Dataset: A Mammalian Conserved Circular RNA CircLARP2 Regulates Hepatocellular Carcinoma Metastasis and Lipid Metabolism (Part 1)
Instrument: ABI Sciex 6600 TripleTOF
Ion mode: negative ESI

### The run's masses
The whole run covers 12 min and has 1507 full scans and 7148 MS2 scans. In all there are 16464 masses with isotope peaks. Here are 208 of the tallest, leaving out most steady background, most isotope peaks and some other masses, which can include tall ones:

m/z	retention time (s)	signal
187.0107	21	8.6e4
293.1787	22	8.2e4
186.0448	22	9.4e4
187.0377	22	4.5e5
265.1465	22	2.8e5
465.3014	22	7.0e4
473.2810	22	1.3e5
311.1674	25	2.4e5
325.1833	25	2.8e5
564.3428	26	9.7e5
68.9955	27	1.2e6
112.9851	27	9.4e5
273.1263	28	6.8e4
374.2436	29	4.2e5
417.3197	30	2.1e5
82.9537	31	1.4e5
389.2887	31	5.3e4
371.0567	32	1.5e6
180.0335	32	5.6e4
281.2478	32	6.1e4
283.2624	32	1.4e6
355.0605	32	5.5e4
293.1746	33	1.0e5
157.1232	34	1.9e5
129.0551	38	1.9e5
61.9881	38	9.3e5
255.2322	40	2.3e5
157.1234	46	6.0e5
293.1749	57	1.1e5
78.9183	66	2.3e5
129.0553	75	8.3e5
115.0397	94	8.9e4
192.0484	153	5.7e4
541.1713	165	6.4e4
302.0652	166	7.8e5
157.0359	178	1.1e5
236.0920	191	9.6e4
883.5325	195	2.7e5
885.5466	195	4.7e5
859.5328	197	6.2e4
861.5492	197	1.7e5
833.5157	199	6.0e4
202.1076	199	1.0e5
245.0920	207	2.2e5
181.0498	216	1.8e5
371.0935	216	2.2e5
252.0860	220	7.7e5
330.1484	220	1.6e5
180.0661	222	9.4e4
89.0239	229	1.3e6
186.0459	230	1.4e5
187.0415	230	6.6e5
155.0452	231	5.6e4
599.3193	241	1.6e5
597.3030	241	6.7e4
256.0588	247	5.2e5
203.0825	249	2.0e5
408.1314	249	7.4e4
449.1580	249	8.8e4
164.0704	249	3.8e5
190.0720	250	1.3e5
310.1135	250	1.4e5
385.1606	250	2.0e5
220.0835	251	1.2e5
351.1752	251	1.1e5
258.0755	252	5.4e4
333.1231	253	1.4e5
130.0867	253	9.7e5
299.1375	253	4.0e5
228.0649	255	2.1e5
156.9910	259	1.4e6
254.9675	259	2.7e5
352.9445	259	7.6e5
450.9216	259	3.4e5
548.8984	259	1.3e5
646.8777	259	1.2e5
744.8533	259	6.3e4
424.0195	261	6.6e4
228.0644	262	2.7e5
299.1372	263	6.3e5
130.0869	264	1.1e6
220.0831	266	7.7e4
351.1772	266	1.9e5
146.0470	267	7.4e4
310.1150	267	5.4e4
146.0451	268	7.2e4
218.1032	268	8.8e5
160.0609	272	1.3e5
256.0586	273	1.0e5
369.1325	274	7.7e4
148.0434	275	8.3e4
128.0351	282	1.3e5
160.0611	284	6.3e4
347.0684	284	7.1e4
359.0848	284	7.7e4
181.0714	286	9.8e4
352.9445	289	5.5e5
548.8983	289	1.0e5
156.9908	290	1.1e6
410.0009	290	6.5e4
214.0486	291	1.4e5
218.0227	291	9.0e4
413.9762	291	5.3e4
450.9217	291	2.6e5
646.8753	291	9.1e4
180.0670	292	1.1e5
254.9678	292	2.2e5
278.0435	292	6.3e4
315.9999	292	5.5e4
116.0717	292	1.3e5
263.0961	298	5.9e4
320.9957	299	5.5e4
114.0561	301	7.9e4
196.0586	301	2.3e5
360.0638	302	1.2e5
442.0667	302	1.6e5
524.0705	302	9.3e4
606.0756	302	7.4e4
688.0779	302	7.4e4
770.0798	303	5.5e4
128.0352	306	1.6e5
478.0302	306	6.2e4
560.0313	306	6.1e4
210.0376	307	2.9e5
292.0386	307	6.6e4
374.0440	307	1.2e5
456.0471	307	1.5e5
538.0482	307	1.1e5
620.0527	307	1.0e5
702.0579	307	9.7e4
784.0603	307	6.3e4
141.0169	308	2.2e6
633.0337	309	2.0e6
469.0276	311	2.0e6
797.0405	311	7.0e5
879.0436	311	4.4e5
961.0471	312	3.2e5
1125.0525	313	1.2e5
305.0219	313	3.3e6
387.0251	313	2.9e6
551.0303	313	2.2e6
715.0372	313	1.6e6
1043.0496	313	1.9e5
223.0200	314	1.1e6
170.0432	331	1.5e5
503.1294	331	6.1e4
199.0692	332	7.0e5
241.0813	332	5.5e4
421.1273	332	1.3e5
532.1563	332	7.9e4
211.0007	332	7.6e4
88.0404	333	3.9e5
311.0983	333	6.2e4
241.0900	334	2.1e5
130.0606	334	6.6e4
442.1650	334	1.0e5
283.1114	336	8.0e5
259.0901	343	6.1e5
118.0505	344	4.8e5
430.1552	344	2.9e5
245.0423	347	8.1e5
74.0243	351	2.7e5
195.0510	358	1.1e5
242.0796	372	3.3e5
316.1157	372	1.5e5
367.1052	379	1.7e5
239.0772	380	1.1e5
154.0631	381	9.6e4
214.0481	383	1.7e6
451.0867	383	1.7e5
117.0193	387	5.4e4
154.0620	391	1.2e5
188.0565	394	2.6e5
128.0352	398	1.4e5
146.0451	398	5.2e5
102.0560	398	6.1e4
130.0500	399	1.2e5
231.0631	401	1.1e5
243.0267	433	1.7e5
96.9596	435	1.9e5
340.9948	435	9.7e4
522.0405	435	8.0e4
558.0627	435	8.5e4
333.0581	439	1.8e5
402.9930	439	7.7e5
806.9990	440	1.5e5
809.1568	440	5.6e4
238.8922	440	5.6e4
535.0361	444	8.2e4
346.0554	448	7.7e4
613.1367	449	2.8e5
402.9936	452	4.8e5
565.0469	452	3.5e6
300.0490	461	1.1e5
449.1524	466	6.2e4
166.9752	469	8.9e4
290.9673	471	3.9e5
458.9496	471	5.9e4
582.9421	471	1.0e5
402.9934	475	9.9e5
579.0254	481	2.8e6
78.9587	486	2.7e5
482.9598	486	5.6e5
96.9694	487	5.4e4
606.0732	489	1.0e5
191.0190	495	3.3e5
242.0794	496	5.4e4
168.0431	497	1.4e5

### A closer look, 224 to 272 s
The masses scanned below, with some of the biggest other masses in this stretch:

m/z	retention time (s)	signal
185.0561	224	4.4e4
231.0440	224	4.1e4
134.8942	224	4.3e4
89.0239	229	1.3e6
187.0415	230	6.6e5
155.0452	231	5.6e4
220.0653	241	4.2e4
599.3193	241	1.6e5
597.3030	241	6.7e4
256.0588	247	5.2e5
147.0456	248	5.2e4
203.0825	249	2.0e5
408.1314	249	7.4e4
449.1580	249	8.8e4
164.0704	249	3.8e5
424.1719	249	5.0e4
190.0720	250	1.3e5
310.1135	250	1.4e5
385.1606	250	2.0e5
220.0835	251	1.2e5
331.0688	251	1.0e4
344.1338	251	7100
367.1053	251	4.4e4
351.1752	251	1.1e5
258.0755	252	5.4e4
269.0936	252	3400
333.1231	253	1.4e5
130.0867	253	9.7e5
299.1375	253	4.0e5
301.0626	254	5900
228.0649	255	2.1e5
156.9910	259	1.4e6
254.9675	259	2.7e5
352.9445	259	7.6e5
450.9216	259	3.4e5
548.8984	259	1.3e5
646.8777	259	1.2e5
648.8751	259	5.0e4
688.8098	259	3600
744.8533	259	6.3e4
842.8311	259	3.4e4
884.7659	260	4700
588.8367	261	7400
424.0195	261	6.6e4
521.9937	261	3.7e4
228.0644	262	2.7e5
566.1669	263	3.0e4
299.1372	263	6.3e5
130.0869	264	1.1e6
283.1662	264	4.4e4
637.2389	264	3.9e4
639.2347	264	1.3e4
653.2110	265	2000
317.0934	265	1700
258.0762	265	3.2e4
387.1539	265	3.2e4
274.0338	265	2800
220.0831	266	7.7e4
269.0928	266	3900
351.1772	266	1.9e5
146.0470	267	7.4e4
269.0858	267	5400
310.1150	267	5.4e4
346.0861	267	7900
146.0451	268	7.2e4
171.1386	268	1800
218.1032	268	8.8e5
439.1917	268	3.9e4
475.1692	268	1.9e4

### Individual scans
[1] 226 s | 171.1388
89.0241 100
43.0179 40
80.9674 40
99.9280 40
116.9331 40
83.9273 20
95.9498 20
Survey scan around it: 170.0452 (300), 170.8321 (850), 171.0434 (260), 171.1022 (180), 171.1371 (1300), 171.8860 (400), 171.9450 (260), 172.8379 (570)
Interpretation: Best ion formula, uncertain: C10H19O2-. Much of the strong signal is not assigned to this ion. The spectrum may be mixed.

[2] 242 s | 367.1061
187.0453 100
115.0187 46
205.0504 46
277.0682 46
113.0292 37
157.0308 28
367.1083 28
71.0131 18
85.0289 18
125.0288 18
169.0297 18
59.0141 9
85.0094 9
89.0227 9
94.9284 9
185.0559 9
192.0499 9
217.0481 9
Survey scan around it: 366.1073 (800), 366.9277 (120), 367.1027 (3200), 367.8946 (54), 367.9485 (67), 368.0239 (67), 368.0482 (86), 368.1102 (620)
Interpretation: Neutral losses: C6H10O5 to 205.0504. Low-mass fragments fit 89.0227 C3H5O3-, 71.0131 C3H3O2-, 59.0141 C2H3O2-. Formula: undetermined. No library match.

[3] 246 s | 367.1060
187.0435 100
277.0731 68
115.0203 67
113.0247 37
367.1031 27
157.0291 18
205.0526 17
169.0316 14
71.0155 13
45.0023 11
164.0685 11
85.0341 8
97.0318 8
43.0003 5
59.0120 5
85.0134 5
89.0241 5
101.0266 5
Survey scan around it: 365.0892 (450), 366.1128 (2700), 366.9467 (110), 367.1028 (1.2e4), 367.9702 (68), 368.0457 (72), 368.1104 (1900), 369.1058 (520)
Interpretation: Neutral losses: C6H10O5 to 205.0526, C6H12O6 to 187.0435. Low-mass fragments fit 113.0247 C5H5O3-, 89.0241 C3H5O3-, 71.0155 C3H3O2-. Possible markers: 113.0247 (hexuronic acid or hexose fragment). Formula: undetermined. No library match.

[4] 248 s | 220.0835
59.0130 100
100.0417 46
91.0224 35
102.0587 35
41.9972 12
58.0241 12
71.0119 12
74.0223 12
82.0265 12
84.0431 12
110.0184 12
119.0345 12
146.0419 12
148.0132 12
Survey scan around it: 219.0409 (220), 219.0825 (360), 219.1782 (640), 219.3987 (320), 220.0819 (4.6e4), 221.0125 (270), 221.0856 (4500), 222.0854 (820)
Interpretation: Likely formula C8H15NO6 ([M-H]-, ion C8H14NO6-). A better scan would help confirm this.
Fragment ions:
- m/z 119.0345 C4H7O4-
- m/z 100.0417 C4H6NO2-
- m/z 59.0130 C2H3O2-
- m/z 41.9972 CNO-

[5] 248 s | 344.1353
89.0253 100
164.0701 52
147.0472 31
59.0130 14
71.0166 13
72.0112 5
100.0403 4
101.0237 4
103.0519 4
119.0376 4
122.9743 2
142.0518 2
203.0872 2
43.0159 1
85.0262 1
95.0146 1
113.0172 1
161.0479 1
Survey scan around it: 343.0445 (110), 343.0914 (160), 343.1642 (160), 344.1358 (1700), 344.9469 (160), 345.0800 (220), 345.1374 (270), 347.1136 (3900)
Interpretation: Composition C15H22NO8-; not identified further.
Ranked candidates for C15H23NO8 [M-H]-:
- NC(Cc1ccccc1)C(=O)OC(O)C(O)C(O)C(O)C(O)CO, p=0.34
- O=C(O)C(Cc1ccccc1)NC(O)C(O)C(O)C(O)C(O)CO, p=0.08
- something else, p=0.58
Fragment ions:
- m/z 164.0701 C9H10NO2-
- m/z 89.0253 C3H5O3-
- m/z 59.0130 C2H3O2-

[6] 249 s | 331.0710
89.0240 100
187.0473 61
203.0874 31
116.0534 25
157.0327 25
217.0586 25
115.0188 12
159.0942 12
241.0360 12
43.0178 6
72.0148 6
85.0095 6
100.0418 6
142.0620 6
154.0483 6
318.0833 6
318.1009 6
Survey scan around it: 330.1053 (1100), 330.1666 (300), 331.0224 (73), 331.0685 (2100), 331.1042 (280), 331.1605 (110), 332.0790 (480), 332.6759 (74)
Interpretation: Low-mass fragments fit 100.0418 C4H6NO2-, 89.0240 C3H5O3-, 43.0178 C2H3O-. Possible markers: 89.0240 (lactate). Formula candidates: C11H15N4O6S- 0.20. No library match.

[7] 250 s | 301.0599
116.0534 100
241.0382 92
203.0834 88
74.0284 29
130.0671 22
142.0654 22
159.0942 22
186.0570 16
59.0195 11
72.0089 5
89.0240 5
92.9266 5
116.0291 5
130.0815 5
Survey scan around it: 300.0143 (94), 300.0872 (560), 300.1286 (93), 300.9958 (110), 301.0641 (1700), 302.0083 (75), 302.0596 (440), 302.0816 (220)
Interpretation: Neutral losses: C2H4O2 to 241.0382, H3PO4 to 203.0834. Low-mass fragments fit 89.0240 C3H5O3-, 72.0089 C2H2NO2-. Formula: undetermined. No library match.

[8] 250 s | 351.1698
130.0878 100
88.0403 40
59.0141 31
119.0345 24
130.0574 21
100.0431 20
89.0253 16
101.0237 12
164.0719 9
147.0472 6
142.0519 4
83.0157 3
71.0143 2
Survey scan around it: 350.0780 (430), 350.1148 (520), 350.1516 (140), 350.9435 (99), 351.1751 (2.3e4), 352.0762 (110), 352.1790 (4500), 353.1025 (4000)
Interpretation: Low-mass fragments fit 88.0403 C3H6NO2-, 59.0141 C2H3O2-. Formula: undetermined. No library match.

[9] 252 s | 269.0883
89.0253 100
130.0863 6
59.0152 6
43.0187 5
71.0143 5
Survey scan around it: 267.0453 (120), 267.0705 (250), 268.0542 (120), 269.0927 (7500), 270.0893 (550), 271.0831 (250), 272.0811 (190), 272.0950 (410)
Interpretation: Composition C9H17O9-; not identified further.
Fragment ions:
- m/z 89.0253 C3H5O3-
- m/z 71.0143 C3H3O2-
- m/z 59.0152 C2H3O2-
- m/z 43.0187 C2H3O-

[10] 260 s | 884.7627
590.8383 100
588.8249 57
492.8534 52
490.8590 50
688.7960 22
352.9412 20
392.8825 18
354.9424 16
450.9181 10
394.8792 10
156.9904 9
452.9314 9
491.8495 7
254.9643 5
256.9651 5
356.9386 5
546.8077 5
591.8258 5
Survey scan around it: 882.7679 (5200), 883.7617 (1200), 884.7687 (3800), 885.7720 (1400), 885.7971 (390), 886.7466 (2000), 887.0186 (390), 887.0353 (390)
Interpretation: Reads as salt cluster ion (C10H14O28S2Na7K2-).

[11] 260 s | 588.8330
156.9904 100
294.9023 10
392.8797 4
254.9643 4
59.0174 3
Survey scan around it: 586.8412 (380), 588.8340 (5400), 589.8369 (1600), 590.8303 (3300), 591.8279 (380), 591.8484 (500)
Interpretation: Reads as salt cluster ion (C8H7O14ClF3Na4K2-).

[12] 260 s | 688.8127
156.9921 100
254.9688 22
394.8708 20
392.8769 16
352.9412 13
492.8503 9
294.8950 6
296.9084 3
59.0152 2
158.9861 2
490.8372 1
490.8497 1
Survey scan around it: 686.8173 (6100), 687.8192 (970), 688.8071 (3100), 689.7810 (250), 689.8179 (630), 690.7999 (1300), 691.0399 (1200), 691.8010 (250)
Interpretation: Likely inorganic or metal-containing ion. A better scan would help confirm this.

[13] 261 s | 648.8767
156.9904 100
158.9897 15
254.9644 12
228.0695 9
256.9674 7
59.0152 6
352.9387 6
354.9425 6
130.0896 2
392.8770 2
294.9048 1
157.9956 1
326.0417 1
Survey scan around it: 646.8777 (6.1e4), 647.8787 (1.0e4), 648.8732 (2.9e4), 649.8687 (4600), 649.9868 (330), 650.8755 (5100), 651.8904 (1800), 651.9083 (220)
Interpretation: Reads as salt cluster ion (C11H13O18Na6K2-).

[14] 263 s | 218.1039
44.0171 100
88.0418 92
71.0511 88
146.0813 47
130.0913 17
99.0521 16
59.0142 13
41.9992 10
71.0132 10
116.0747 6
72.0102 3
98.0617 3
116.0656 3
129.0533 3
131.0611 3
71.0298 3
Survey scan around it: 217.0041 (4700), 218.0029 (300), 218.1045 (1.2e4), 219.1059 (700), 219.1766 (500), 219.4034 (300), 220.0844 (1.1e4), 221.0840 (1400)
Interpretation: Putatively pantothenic acid (C9H17NO5, [M-H]-): CC(C)(CO)C(O)C(=O)NCCC(=O)O.
Fragment ions:
- m/z 146.0813 C6H12NO3- (*NC(=O)C(O)C(C)(C)CO)
- m/z 88.0418 C3H6NO2-
- m/z 72.0102 C2H2NO2-
- m/z 71.0511 C4H7O- (*C(C)(C)CO)
- m/z 71.0132 C3H3O2-
- m/z 59.0142 C2H3O2- acetate or sugar cross-ring ion
- m/z 41.9992 CNO- cyanate

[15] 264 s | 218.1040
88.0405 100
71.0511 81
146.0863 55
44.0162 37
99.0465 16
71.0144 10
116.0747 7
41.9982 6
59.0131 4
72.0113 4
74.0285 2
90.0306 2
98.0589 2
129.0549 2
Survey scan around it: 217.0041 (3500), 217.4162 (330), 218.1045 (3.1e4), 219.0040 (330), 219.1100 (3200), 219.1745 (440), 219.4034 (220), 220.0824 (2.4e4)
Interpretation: C9H17NO5, seen as [M-H]-. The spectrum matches pantothenic acid, CC(C)(CO)C(O)C(=O)NCCC(=O)O (MSI level 2).
Fragment ions:
- m/z 129.0549 C6H9O3- (*C(=O)C(O)C(C)(C)CO)
- m/z 99.0465 C5H7O2-
- m/z 88.0405 C3H6NO2-
- m/z 71.0511 C4H7O- (*C(C)(C)CO)
- m/z 71.0144 C3H3O2-
- m/z 59.0131 C2H3O2- acetate or sugar cross-ring ion
- m/z 41.9982 CNO- cyanate

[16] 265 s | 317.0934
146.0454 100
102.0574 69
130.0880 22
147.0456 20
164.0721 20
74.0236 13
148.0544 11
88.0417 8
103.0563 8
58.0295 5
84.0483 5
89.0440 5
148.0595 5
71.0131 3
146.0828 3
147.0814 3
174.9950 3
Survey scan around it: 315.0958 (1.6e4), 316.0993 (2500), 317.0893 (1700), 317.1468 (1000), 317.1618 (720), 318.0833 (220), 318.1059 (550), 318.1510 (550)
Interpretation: Low-mass fragments fit 102.0574 C4H8NO2-, 88.0417 C3H6NO2-, 74.0236 C2H4NO2-, 58.0295 C2H4NO-. Formula: undetermined. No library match.

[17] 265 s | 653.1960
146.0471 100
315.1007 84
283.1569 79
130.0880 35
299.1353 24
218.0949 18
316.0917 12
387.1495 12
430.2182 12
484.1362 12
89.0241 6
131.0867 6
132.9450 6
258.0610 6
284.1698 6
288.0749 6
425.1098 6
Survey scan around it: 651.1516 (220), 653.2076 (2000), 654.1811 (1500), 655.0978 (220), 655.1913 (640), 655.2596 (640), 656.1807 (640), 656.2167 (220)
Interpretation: Low-mass fragments fit 131.0867 C10H11-, 89.0241 C3H5O3-. Formula: undetermined. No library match.

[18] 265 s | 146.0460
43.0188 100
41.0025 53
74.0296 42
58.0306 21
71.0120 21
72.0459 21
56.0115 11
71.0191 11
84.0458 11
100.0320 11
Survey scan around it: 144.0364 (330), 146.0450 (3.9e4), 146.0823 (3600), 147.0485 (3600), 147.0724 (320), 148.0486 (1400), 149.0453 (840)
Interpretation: Composition C5H8NO4-; not identified further. Possibly formed in the source.
Fragment ions:
- m/z 84.0458 C4H6NO-
- m/z 72.0459 C3H6NO-
- m/z 58.0306 C2H4NO-
- m/z 43.0188 C2H3O-
- m/z 41.0025 C2HO-

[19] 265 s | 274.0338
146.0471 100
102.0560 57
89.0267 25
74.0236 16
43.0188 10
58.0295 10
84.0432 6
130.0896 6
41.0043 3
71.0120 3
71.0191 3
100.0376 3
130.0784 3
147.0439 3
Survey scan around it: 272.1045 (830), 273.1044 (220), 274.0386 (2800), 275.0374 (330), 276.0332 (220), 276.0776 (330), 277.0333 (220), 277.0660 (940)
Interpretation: Low-mass fragments fit 102.0560 C4H8NO2-, 74.0236 C2H4NO2-, 58.0295 C2H4NO-, 43.0188 C2H3O-. Possible markers: 74.0236 (glycinate). Formula: undetermined. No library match.

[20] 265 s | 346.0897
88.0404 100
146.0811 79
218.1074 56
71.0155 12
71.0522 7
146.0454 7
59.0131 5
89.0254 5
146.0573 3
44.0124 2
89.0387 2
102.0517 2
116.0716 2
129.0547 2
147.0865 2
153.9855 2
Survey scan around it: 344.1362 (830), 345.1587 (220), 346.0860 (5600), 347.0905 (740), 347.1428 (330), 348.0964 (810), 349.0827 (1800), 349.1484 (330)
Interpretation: Composition C11H21ClNO9-; not identified further. This ion alone may not settle the call.
Fragment ions:
- m/z 146.0811 C6H12NO3-
- m/z 146.0454 C5H8NO4-
- m/z 89.0254 C3H5O3-
- m/z 88.0404 C3H6NO2-
- m/z 71.0155 C3H3O2-
- m/z 59.0131 C2H3O2-

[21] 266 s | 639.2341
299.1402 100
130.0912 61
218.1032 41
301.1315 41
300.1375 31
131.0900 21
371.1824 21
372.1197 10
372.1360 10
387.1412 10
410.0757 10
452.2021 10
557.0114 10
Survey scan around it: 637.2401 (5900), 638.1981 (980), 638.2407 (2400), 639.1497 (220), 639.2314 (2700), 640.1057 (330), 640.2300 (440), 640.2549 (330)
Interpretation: Level 4: C34H38F2N2O6S | [M-H]-.
Fragment ions:
- m/z 131.0900 C7H15S-

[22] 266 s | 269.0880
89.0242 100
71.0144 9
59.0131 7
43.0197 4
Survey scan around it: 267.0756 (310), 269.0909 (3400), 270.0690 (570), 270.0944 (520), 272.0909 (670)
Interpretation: Composition C9H17O9-; not identified further.
Fragment ions:
- m/z 89.0242 C3H5O3-
- m/z 71.0144 C3H3O2-
- m/z 59.0131 C2H3O2-

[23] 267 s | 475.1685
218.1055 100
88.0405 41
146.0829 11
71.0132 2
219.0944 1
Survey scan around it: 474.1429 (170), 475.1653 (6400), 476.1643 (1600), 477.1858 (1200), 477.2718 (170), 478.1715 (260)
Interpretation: Low-mass fragments fit 88.0405 C3H6NO2-. Formula candidates: C18H27N4O11- 0.11. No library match.

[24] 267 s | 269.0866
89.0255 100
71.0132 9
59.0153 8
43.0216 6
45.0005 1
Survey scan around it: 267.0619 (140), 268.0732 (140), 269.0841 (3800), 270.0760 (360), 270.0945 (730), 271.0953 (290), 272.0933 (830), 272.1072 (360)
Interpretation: Composition C9H17O9-; not identified further.
Ranked candidates:
- [(2S,3S,4R)-2,3,4,5-tetrahydroxypentyl] 2-hydroxypropanoate, CC(O)C(=O)OCC(O)C(O)C(O)CO as [M+HCOO]-, p=0.16
- CC(O)C(=O)OC(O)C(O)C(O)C(O)C(O)CO as [M-H]-, p=0.09
- something else, p=0.75
Fragment ions:
- m/z 89.0255 C3H5O3-
- m/z 71.0132 C3H3O2-
- m/z 59.0153 C2H3O2-

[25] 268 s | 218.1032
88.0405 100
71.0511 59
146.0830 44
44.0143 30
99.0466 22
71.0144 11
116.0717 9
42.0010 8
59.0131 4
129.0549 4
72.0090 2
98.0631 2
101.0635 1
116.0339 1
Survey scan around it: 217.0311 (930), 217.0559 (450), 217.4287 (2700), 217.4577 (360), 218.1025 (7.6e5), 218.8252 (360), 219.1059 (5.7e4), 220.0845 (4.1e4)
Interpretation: [M-H]- of pantothenic acid (C9H17NO5); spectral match. CC(C)(CO)C(O)C(=O)NCCC(=O)O. Compound class: Organic oxygen compounds > Organooxygen compounds.
Fragment ions:
- m/z 146.0830 C6H12NO3- (*NC(=O)C(O)C(C)(C)CO)
- m/z 129.0549 C6H9O3- (*C(=O)C(O)C(C)(C)CO)
- m/z 116.0717 C5H10NO2-
- m/z 116.0339 C4H6NO3- (*C(=O)NCCC(=O)O)
- m/z 99.0466 C5H7O2-
- m/z 88.0405 C3H6NO2-
- m/z 72.0090 C2H2NO2-
- m/z 71.0511 C4H7O- (*C(C)(C)CO)
- m/z 71.0144 C3H3O2-
- m/z 59.0131 C2H3O2- acetate or sugar cross-ring ion
- m/z 44.0143 CH2NO-

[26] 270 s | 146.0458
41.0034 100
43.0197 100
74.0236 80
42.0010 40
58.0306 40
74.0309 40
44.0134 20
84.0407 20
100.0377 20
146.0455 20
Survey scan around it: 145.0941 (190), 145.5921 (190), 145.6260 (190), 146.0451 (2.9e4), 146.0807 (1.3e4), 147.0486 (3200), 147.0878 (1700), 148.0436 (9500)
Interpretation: Composition C5H8NO4-; not identified further. Possibly formed in the source.
Fragment ions:
- m/z 146.0455 precursor
- m/z 74.0236 C2H4NO2-
- m/z 58.0306 C2H4NO-
- m/z 44.0134 CH2NO-
- m/z 43.0197 C2H3O-
- m/z 41.0034 C2HO-

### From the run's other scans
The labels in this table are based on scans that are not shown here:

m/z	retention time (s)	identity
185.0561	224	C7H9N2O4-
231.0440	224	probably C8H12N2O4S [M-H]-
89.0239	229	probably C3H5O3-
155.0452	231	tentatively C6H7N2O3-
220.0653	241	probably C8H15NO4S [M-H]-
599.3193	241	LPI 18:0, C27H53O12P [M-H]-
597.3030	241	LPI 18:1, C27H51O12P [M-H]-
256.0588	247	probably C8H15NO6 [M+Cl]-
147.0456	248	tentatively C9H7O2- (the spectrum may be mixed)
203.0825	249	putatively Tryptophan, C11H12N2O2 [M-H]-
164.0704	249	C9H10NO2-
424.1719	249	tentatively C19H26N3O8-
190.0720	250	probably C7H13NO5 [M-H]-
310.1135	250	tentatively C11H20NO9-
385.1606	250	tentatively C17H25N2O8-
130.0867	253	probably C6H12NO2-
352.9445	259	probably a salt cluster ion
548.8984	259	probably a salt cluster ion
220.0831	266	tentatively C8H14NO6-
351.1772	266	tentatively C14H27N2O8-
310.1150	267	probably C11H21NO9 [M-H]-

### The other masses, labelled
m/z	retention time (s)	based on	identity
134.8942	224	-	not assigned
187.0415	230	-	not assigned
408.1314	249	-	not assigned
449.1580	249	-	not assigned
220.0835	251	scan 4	probably C8H15NO6 [M-H]-
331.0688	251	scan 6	not assigned
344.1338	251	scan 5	C15H22NO8-
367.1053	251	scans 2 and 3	not assigned
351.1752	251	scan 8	not assigned
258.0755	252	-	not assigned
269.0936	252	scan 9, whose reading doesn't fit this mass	not assigned
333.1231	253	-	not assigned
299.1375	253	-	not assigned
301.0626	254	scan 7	not assigned
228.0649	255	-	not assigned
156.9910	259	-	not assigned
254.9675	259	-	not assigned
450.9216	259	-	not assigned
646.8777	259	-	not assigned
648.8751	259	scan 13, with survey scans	probably an isotope peak of 646.8777
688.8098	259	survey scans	probably an isotope peak of 686.8144
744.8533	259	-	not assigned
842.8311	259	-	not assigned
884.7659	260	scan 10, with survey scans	probably an isotope peak of 882.7664
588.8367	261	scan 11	probably a salt cluster ion
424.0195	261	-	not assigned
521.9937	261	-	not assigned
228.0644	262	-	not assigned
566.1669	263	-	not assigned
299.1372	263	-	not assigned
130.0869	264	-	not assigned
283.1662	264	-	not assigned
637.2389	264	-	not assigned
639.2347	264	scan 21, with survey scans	probably an isotope peak of 637.2389, and not the ion that its scan alone suggests
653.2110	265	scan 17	not assigned
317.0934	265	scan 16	not assigned
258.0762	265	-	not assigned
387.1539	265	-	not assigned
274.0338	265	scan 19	not assigned
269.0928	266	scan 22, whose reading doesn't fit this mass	not assigned
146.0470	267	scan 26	C5H8NO4-
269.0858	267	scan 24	C9H17O9-
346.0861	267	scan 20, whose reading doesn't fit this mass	not assigned
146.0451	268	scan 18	C5H8NO4-
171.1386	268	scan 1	tentatively C10H19O2- (the spectrum may be mixed)
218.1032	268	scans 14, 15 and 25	putatively pantothenic acid, C9H17NO5 [M-H]-
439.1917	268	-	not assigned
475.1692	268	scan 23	not assigned